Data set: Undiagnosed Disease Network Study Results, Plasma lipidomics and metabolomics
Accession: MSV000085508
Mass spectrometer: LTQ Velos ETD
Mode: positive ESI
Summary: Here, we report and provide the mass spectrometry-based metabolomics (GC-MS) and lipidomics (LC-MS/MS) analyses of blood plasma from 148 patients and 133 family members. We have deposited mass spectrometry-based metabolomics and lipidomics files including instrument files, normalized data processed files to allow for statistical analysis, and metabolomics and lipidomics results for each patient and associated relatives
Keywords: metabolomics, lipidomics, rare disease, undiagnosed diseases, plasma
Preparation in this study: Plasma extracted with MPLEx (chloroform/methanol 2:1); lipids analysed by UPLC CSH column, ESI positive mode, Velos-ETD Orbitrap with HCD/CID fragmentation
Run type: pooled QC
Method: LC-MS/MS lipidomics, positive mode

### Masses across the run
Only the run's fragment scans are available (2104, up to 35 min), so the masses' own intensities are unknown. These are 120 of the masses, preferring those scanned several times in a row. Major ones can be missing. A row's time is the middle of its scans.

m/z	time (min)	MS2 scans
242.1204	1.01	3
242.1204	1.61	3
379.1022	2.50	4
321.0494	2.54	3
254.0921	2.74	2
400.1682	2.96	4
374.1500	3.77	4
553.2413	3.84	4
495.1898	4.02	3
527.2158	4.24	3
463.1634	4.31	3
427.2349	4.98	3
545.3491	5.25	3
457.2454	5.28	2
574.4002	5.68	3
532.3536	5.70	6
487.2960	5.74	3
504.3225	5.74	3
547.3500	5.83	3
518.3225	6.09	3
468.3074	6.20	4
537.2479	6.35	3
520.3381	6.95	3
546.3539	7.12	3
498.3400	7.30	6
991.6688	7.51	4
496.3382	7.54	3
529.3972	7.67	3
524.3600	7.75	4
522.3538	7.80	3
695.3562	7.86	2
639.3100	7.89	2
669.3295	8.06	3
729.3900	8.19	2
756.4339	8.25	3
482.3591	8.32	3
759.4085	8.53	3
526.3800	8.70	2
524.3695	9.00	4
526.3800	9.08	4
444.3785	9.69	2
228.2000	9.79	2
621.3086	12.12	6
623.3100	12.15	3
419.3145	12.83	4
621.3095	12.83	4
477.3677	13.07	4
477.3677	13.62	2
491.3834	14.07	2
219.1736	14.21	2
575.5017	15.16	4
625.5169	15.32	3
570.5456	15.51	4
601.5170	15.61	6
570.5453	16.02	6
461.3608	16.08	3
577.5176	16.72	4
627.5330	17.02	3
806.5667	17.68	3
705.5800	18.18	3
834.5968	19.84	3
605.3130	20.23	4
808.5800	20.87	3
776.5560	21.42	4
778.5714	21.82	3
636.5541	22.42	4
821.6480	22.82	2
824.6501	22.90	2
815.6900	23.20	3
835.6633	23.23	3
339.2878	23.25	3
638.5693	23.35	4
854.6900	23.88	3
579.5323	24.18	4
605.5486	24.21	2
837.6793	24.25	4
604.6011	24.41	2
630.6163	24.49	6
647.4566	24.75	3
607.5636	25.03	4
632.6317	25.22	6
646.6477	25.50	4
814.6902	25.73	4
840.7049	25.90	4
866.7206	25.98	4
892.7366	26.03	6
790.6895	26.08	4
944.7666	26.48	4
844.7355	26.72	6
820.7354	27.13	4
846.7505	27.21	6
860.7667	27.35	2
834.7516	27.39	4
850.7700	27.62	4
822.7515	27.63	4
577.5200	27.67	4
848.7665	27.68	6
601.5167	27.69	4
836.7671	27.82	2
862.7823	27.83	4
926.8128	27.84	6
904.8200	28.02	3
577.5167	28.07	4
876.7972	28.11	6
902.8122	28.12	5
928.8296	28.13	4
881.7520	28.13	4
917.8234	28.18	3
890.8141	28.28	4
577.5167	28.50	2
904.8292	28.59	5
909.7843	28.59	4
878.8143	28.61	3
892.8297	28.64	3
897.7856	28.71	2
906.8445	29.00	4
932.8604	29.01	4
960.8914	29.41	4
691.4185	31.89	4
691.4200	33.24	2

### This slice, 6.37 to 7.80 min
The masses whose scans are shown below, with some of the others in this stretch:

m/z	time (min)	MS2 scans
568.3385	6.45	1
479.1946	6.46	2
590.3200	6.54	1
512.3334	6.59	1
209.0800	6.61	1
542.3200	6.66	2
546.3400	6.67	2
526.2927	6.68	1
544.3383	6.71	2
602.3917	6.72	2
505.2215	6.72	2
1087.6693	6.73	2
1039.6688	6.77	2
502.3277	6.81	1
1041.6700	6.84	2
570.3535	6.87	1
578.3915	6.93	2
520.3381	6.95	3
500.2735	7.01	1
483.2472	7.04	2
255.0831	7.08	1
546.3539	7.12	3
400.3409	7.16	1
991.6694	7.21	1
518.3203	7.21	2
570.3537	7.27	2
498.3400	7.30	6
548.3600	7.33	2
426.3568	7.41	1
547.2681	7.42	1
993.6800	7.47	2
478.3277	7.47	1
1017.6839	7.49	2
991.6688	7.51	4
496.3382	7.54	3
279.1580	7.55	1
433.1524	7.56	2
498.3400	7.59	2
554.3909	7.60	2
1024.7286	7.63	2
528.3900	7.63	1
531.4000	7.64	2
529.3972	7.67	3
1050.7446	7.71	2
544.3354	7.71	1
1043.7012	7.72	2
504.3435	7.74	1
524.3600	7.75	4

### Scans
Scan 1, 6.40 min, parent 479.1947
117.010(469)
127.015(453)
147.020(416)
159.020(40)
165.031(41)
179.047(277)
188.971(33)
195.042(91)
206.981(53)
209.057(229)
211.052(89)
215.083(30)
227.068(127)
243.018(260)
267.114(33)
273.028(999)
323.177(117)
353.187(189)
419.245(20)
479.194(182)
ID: Assigned product ions: 273.028 C7H15O7P2+, 127.015 C2H8O4P+. C21H37O8P2+; most likely C21H36O8P2 as [M+H]+. No structure assigned. Estimated probability 0.81.
Structure candidates for C21H36O8P2 [M+H]+, most likely first:
  COP(=O)(OC)OCC1(CO)COP(Oc2ccc(C(C)(C)C)cc2C(C)(C)C)OC1 (in silico) (0.13)
  not listed (0.87)

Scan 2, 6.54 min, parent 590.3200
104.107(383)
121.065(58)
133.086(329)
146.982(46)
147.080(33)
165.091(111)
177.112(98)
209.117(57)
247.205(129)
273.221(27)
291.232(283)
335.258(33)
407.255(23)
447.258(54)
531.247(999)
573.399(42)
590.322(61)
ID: Neutral losses: C3H9N to 531.247. Assigned product ions: 531.247 C27H41NaO7P+, 291.232 C19H31O2+, 247.205 C17H27O+, 165.091 C10H13O2+, 121.065 C8H9O+, 104.107 C5H14NO+. Tentatively the lipid LPC 22:6 (C30H50NO7P, [M+Na]+). Estimated probability 0.63.

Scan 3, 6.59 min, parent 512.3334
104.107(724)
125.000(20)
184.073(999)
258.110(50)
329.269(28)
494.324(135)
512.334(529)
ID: Neutral losses: H2O to 494.324. Assigned product ions: 184.073 C5H15NO4P+, 104.107 C5H14NO+. Tentatively the lipid LPC 16:0;O (C24H50NO8P, [M+H]+). Estimated probability 0.97.

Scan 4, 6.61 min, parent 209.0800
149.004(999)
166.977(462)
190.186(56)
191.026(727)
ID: Likely calcium adduct ion: CaC5H17N2O4+. This scan alone may not settle the call. Estimated probability 0.73.

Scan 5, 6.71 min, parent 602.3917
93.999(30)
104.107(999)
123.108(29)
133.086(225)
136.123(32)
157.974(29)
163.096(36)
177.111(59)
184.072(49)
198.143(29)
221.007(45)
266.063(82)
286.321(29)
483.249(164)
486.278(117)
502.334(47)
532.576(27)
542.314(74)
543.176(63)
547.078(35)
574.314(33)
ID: Low-mass fragments fit 133.086 C6H13O3+, 104.107 C5H14NO+. Often a marker: 133.086 (polyethylene glycol unit), 104.107 (choline); isomers are possible.

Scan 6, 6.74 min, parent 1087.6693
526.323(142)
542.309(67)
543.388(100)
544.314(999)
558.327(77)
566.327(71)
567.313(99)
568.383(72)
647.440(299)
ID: Composition C56H101N2O14P2+; not identified further. This scan alone may not settle the call. Much of the strong signal is not assigned to this ion.

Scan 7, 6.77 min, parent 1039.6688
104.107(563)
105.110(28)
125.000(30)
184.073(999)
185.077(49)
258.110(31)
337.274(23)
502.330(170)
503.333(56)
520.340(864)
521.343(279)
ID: Assigned product ions: 184.073 C5H15NO4P+, 104.107 C5H14NO+. Ion formula probably C52H101N2O14P2+. Estimated probability 0.84. Likely class: Glycerophospholipids.

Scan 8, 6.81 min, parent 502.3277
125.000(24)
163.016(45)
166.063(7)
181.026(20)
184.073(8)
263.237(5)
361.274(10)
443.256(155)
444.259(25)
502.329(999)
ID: Neutral losses: C3H9N to 443.256. Fragments: 443.256 C23H40O6P+, 361.274 C23H37O3+, 184.073 C5H15NO4P+, 181.026 C5H10O5P+, 163.016 C5H8O4P+, 125.000 C2H6O4P+. Ion formula probably C26H49NO6P+. Estimated probability 0.88.

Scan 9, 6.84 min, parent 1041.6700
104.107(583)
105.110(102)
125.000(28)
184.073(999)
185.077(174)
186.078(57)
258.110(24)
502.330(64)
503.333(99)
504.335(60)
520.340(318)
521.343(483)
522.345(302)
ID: Ion formula probably C52H101N2O14P2+. What was isolated is the M+2 isotope of that ion. Estimated probability 0.66.

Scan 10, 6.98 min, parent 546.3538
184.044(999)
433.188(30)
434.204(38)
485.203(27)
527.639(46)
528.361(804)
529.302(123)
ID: Composition C28H53NO7P+; not identified further. This scan alone may not settle the call.

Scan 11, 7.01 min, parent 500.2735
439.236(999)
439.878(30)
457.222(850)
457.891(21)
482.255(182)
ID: Composition C23H44NNaO7P+; not identified further. This scan alone may not settle the call. Much of the strong signal is not assigned to this ion.

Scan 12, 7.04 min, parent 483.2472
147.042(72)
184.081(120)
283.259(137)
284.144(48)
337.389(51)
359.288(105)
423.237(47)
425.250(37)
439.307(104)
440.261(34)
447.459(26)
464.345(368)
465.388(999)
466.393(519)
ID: Ion formula probably C23H41NaO7P+. Another ion of the same compound would help confirm this. Much of the strong signal is not assigned to this ion.

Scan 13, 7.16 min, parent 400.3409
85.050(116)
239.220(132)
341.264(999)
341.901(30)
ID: Ion formula probably C23H46NO4+. Much of the strong signal is not assigned to this ion.

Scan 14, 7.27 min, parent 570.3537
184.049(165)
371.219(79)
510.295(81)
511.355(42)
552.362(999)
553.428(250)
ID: Composition C30H53NO7P+; not identified further. This scan alone may not settle the call. Much of the strong signal is not assigned to this ion.

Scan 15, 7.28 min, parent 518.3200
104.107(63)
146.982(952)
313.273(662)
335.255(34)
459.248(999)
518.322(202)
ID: Neutral losses: C3H9N to 459.248. Tentatively the lipid LPC 16:0 (C24H50NO7P, [M+Na]+). Estimated probability 0.64.

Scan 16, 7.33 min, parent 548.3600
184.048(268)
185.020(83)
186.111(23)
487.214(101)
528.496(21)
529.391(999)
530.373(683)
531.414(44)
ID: Ion formula probably C28H53NO7P+. What was isolated is the M+2 isotope of that ion.

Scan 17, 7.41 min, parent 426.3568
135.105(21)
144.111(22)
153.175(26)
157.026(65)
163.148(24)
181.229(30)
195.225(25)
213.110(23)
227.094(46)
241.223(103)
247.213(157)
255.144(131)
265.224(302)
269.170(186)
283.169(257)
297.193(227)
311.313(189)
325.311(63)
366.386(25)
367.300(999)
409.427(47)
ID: Ion formula probably C25H48NO4+. This scan alone may not settle the call.

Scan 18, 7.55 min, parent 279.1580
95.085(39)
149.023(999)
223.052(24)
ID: Tentatively Dibutyl phthalate, CCCCOC(=O)c1ccccc1C(=O)OCCCC or a related isomer (C16H22O4, [M+H]+). Estimated probability 0.52. Likely class: Benzene and substituted derivatives.

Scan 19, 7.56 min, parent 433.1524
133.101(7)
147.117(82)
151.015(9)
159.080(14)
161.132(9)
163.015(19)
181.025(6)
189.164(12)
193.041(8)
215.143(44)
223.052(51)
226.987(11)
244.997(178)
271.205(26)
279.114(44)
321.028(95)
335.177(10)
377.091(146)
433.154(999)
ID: Neutral losses: C4H8 to 377.091. Low-mass fragments fit 161.132 C12H17+, 147.117 C11H15+. Tentative formulas, best first: C24H27NaO4P+, score 0.24.

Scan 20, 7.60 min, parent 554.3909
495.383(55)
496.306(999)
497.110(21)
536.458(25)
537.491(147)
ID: Ion formula probably C26H57N3O7P+. This scan alone may not settle the call. Much of the strong signal is not assigned to this ion.

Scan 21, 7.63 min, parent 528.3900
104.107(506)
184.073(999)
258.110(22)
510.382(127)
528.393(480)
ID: Neutral losses: H2O to 510.382. Low-mass fragments fit 104.107 C5H14NO+. Often a marker: 104.107 (choline); isomers are possible.

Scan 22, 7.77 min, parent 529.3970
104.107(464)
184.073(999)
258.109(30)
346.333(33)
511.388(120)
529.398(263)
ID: Neutral losses: H2O to 511.388. Tentative formulas, best first: C32H53N2O4+, score 0.64; C25H58N2O7P+, score 0.33. The first would be C32H52N2O4 as [M+H]+. Assuming C32H53N2O4+: fragments: 511.388 C32H51N2O3+, 104.107 C5H14NO+.

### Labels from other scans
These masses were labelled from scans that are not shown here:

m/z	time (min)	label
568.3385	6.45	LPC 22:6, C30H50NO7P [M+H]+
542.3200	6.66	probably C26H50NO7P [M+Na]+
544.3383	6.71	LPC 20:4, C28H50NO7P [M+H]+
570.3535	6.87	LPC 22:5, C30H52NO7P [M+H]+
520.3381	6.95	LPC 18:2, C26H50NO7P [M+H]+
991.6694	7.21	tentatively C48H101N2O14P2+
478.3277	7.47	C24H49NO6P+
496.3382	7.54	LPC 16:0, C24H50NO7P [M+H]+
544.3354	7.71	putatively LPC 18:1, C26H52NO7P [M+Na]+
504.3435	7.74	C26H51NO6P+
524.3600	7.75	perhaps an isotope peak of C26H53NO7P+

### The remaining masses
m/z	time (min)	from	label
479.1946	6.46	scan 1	probably C21H36O8P2 [M+H]+
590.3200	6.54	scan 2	tentatively LPC 22:6, C30H50NO7P [M+Na]+
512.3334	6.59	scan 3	tentatively LPC 16:0;O, C24H50NO8P [M+H]+
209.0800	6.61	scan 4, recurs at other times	probably a calcium adduct ion (perhaps background, or a peak's tail)
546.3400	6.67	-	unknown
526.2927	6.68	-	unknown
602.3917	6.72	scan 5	unknown
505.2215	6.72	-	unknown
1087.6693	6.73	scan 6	probably C56H101N2O14P2+ (the spectrum may be mixed)
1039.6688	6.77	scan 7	tentatively C52H101N2O14P2+
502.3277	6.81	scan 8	tentatively C26H49NO6P+
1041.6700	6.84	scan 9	perhaps an isotope peak of C52H101N2O14P2+
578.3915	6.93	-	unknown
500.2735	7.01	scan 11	probably C23H44NNaO7P+ (the spectrum may be mixed)
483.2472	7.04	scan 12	tentatively C23H41NaO7P+ (the spectrum may be mixed)
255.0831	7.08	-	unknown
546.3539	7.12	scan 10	probably C28H53NO7P+
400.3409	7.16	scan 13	tentatively C23H46NO4+ (the spectrum may be mixed)
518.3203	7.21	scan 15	tentatively LPC 16:0, C24H50NO7P [M+Na]+
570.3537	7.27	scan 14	probably C30H53NO7P+ (the spectrum may be mixed)
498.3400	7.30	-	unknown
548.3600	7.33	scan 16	perhaps an isotope peak of C28H53NO7P+
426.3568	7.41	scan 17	tentatively C25H48NO4+
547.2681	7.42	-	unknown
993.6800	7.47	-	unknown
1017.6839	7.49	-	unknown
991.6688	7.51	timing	probably [2M+H]+ of the molecule that gives 496.3382 (LPC 16:0)
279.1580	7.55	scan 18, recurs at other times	tentatively Dibutyl phthalate or an isomer, C16H22O4 [M+H]+, usually a lab contaminant (perhaps background, or a peak's tail)
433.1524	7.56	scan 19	unknown
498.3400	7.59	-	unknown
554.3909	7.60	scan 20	tentatively C26H57N3O7P+ (the spectrum may be mixed)
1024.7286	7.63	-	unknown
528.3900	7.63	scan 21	unknown
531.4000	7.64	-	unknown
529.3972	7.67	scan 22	unknown
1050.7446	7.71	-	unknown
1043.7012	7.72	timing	probably [2M+H]+ of the molecule that gives 544.3354 (putatively LPC 18:1)

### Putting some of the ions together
- At 7.54 min, 2 masses probably come from one molecule, LPC 16:0 (C24H50NO7P): 496.3382 [M+H]+ and 991.6688 [2M+H]+.
- At 7.71 min, 2 masses probably come from one molecule, putatively LPC 18:1 (C26H52NO7P): 544.3354 [M+Na]+ and 1043.7012 [2M+H]+.